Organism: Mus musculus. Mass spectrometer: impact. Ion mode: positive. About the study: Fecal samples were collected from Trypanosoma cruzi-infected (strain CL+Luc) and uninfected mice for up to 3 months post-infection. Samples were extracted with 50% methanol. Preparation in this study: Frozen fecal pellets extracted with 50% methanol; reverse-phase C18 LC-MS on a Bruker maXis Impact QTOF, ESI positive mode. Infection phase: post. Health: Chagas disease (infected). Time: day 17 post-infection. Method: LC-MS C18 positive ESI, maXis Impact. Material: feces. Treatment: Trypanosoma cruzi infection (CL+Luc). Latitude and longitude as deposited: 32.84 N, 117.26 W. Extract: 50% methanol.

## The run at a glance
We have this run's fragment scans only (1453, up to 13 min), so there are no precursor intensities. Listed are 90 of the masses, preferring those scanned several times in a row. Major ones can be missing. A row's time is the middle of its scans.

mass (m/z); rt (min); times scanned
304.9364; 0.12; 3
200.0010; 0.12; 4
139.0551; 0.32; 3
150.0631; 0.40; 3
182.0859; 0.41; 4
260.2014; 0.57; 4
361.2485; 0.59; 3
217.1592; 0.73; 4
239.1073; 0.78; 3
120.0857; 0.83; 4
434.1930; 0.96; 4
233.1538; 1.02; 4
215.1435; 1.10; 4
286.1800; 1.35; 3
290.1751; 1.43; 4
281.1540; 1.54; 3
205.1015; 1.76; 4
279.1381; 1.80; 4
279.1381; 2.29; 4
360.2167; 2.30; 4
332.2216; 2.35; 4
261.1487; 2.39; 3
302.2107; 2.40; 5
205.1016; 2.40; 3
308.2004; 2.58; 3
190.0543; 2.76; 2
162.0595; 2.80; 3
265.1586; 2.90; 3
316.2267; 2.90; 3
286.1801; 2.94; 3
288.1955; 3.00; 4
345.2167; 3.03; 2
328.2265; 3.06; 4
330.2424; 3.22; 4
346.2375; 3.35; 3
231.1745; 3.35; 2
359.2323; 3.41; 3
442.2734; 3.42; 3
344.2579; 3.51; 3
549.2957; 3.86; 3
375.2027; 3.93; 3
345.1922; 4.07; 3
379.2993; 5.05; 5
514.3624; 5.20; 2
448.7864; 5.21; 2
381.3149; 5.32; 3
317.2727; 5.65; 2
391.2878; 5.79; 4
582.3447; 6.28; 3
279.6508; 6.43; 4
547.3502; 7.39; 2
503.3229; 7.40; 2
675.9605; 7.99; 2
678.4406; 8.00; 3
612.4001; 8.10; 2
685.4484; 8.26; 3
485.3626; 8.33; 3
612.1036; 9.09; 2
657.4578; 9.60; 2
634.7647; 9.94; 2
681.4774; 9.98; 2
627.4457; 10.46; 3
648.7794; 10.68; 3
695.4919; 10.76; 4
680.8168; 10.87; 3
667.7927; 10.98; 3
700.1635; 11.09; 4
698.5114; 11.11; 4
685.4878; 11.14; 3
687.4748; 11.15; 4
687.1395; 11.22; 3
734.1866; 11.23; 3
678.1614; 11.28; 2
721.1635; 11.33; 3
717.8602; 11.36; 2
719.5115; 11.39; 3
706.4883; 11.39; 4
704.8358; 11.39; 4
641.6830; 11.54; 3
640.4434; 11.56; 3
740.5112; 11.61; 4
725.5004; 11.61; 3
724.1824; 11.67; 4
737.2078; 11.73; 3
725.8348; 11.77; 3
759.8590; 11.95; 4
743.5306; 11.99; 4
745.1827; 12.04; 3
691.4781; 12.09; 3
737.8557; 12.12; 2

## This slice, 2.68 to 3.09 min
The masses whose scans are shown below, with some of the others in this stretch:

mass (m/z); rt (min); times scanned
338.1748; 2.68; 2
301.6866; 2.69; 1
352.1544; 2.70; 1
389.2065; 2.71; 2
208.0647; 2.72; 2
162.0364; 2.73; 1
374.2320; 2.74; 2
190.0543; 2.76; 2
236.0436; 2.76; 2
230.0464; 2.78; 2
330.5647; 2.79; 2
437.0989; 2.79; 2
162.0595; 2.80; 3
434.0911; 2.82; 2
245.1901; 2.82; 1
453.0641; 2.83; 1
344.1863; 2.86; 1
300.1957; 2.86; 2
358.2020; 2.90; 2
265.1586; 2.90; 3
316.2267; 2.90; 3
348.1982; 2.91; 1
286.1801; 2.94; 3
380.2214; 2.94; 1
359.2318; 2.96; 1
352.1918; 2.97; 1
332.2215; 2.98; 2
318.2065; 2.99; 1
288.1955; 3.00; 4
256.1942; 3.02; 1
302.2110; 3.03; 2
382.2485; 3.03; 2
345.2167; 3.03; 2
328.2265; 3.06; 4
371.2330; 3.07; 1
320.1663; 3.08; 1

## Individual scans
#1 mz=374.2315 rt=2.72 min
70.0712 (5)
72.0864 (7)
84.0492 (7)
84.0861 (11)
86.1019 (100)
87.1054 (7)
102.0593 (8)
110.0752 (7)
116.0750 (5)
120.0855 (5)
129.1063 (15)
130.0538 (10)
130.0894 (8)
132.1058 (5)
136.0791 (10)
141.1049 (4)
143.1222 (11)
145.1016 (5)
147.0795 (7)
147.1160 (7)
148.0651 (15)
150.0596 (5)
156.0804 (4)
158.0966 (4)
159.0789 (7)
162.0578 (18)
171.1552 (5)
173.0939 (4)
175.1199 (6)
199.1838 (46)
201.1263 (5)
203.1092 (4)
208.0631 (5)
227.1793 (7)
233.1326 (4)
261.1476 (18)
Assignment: Tentative composition C17H32N3O6+. Some main peaks are unassigned, so the spectrum may be mixed.

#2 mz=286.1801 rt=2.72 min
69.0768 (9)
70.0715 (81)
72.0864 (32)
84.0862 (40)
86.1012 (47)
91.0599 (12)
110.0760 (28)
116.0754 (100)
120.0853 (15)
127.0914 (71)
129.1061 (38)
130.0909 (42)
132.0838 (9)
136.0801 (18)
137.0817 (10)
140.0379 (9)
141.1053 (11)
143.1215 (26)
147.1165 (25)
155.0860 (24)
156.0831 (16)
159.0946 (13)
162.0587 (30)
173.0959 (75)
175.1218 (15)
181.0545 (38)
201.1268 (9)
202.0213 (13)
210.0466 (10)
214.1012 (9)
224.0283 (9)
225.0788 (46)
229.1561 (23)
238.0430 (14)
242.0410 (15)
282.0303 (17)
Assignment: Tentative composition C13H24N3O4+. Some main peaks are unassigned, so the spectrum may be mixed.

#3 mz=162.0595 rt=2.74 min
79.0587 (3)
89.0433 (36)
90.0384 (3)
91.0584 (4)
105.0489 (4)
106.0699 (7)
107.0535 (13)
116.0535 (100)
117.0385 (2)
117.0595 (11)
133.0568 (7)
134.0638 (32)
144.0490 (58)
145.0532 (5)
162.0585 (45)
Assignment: Tentative composition C6H12NO2S+. This scan alone may not settle the call.
Assigned peaks: 89.0433 C4H9S+ (C2H3NO2 lost); 106.0699 C4H12NS+ (C2O2 lost); 107.0535 C4H11OS+ (C2HNO lost); 116.0535 C5H10NS+ (CH2O2 lost); 134.0638 C5H12NOS+ (CO lost); 144.0490 C6H10NOS+ (H2O lost); 162.0585 C6H12NO2S+ precursor

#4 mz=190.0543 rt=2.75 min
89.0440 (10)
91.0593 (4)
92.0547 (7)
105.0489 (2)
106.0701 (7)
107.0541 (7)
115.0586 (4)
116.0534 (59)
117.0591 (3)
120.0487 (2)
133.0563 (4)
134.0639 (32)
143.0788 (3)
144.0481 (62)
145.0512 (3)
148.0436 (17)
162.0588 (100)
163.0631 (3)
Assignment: Reads as metal adduct ion.

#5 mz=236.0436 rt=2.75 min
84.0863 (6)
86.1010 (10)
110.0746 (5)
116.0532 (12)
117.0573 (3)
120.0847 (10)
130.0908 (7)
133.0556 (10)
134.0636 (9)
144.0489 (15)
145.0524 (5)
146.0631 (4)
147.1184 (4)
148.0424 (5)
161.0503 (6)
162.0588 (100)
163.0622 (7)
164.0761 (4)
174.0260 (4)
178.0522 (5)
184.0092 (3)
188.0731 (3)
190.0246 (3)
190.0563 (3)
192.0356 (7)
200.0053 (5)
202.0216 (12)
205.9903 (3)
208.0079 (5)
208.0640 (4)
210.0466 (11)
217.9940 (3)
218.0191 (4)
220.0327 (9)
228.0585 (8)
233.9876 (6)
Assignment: Formula candidates: C8H14NO3S2+ 0.11. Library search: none.

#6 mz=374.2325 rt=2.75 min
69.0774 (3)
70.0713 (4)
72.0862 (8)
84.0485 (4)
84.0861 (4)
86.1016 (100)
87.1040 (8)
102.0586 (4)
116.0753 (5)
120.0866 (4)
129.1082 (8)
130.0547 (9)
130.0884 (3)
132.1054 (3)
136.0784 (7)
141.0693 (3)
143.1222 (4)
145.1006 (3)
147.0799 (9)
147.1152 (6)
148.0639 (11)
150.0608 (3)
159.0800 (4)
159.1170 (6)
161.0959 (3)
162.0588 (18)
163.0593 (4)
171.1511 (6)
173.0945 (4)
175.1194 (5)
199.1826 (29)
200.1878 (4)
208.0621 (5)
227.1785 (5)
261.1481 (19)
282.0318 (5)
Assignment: Likely formula C17H31N3O6 ([M+H]+, ion C17H32N3O6+). Some main peaks are unassigned, so the spectrum may be mixed.

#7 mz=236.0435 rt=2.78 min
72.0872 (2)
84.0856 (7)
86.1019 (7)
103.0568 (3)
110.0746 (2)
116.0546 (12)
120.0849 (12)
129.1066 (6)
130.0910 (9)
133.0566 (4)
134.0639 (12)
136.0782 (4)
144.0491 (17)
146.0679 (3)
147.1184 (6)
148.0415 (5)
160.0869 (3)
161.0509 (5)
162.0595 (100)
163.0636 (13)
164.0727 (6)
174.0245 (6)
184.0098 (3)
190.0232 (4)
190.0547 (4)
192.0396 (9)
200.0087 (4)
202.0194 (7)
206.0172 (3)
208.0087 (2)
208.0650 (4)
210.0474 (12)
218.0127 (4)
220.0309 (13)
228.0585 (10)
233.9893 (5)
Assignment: Formula candidates: C8H14NO3S2+ 0.11. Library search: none.

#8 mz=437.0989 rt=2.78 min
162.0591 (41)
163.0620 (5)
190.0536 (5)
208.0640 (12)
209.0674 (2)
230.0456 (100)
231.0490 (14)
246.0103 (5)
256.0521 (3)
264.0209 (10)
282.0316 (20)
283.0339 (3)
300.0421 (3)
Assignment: Tentative composition C20H18N2NaO8+.

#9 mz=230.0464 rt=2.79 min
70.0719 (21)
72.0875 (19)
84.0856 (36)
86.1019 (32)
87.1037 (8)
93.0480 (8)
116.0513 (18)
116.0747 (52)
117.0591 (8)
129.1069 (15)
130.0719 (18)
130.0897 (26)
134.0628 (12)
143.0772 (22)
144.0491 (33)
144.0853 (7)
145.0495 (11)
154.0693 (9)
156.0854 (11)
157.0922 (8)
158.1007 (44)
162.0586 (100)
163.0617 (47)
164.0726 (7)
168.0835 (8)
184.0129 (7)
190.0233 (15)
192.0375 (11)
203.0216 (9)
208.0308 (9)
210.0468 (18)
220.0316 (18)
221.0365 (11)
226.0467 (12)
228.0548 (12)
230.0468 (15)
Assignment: Tentative composition C7H13NNaO4S+. This ion alone may not settle the call. Some main peaks are unassigned, so the spectrum may be mixed.

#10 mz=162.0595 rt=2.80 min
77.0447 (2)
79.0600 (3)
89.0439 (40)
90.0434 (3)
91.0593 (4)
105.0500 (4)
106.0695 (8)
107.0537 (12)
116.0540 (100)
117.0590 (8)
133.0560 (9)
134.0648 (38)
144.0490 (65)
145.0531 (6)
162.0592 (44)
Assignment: Tentative composition C6H12NO2S+. This scan alone may not settle the call.
Assigned peaks: 89.0439 C4H9S+ (C2H3NO2 lost); 106.0695 C4H12NS+ (C2O2 lost); 107.0537 C4H11OS+ (C2HNO lost); 116.0540 C5H10NS+ (CH2O2 lost); 134.0648 C5H12NOS+ (CO lost); 144.0490 C6H10NOS+ (H2O lost); 162.0592 C6H12NO2S+ precursor

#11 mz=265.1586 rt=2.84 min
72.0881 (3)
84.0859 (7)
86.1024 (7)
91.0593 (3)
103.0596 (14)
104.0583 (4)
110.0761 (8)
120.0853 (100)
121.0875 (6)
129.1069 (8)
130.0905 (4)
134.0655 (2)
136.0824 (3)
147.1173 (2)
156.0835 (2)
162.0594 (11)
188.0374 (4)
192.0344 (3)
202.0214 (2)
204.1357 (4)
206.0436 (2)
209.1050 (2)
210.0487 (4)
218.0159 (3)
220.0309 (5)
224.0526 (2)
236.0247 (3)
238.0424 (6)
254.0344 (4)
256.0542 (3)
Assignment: Likely formula C14H20N2O3 ([M+H]+, ion C14H21N2O3+). Some main peaks are unassigned, so the spectrum may be mixed.

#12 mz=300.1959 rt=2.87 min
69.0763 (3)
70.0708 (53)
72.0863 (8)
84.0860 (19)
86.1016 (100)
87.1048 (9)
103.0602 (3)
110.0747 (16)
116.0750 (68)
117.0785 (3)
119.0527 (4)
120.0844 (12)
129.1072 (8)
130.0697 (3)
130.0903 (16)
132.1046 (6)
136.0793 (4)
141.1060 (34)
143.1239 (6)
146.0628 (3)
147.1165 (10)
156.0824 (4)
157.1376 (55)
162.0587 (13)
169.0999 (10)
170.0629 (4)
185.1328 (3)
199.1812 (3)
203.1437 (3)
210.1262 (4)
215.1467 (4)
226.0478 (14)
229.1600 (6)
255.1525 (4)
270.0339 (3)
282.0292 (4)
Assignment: Tentative composition C14H26N3O4+. This scan alone may not settle the call. Some main peaks are unassigned, so the spectrum may be mixed.

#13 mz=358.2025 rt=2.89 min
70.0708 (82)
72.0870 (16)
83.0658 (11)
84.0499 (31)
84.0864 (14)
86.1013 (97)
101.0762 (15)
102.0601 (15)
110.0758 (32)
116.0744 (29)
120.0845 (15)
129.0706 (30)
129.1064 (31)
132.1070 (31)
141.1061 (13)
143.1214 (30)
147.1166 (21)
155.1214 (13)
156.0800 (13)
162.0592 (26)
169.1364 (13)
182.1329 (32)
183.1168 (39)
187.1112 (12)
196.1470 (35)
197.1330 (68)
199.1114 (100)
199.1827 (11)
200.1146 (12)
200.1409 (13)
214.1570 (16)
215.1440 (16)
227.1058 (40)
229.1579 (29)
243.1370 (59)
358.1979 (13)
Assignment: Tentative composition C21H28NO4+. This scan alone may not settle the call. Some main peaks are unassigned, so the spectrum may be mixed.

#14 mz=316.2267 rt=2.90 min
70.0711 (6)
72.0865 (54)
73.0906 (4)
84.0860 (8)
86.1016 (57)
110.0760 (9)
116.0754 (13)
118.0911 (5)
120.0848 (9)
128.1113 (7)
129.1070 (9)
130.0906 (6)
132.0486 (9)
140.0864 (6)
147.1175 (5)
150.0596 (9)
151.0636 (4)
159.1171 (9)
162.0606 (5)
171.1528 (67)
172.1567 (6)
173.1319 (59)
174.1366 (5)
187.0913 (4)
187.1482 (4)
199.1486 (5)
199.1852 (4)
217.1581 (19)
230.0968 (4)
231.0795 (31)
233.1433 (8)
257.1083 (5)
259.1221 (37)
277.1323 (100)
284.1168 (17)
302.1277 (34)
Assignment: Tentative composition C15H30N3O4+. This scan alone may not settle the call. Some main peaks are unassigned, so the spectrum may be mixed.

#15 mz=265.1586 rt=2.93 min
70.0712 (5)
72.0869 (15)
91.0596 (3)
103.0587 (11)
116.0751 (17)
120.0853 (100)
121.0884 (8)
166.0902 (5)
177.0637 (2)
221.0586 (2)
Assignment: Likely formula C14H20N2O3 ([M+H]+, ion C14H21N2O3+). Some main peaks are unassigned, so the spectrum may be mixed.

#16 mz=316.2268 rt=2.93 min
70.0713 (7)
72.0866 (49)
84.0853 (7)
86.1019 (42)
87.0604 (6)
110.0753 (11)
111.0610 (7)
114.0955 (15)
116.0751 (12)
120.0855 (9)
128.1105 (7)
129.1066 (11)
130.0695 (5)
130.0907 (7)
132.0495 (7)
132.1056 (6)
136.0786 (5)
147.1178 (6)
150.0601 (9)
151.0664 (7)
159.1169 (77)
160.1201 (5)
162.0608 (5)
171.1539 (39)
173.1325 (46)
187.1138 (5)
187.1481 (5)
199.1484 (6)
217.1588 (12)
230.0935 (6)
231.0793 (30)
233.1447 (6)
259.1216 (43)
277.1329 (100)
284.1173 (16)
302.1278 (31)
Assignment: Tentative composition C15H30N3O4+. This scan alone may not settle the call. Some main peaks are unassigned, so the spectrum may be mixed.

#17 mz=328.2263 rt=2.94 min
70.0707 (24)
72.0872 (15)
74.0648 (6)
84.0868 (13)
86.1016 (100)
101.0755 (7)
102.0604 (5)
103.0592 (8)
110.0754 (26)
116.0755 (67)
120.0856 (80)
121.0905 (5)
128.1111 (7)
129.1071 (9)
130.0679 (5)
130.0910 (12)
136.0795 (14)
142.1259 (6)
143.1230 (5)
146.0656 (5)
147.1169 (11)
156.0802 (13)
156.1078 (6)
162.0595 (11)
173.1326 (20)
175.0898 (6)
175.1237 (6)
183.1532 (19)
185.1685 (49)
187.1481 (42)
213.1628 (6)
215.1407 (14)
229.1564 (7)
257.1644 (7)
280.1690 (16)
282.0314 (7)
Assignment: Tentative composition C16H30N3O4+. This scan alone may not settle the call. Some main peaks are unassigned, so the spectrum may be mixed.

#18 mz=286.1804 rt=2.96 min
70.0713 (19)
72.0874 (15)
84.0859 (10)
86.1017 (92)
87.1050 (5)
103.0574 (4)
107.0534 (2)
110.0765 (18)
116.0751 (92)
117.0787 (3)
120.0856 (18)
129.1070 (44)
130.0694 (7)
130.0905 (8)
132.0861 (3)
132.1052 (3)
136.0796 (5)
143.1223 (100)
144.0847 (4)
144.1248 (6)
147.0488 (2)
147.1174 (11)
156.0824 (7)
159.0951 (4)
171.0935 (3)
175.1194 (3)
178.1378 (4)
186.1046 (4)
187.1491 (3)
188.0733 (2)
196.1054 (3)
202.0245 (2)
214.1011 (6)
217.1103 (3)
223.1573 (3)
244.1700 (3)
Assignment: Likely formula C13H23N3O4 ([M+H]+, ion C13H24N3O4+). Some main peaks are unassigned, so the spectrum may be mixed.

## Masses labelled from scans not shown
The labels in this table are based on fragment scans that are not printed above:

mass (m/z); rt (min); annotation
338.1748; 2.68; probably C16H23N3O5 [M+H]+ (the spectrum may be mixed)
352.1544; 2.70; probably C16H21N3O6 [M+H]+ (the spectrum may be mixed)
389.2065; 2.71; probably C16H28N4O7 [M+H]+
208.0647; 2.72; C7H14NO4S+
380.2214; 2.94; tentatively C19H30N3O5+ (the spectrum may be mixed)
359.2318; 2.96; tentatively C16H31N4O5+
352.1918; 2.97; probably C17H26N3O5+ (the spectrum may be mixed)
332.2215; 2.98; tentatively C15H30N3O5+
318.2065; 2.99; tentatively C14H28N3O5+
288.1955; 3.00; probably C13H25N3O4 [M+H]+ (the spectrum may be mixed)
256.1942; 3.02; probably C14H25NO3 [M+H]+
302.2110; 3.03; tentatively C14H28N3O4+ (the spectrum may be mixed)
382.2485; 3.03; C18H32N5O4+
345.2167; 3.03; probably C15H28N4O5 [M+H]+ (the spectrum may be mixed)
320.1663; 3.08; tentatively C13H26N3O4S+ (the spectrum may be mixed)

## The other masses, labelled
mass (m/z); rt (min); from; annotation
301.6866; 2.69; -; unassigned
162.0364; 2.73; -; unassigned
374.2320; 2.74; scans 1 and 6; probably C17H31N3O6 [M+H]+ (the spectrum may be mixed)
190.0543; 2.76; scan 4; probably a metal adduct ion
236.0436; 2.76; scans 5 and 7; unassigned
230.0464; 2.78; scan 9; tentatively C7H13NNaO4S+ (the spectrum may be mixed)
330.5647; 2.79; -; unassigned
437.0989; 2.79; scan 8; tentatively C20H18N2NaO8+
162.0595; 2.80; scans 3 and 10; tentatively C6H12NO2S+
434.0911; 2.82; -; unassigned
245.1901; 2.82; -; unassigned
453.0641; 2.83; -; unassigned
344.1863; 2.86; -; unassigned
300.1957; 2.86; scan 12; tentatively C14H26N3O4+ (the spectrum may be mixed)
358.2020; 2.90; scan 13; tentatively C21H28NO4+ (the spectrum may be mixed)
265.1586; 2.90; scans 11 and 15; probably C14H20N2O3 [M+H]+ (the spectrum may be mixed)
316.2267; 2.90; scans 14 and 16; tentatively C15H30N3O4+ (the spectrum may be mixed)
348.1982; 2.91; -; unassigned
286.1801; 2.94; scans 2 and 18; probably C13H23N3O4 [M+H]+ (the spectrum may be mixed)
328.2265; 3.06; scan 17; tentatively C16H30N3O4+ (the spectrum may be mixed)
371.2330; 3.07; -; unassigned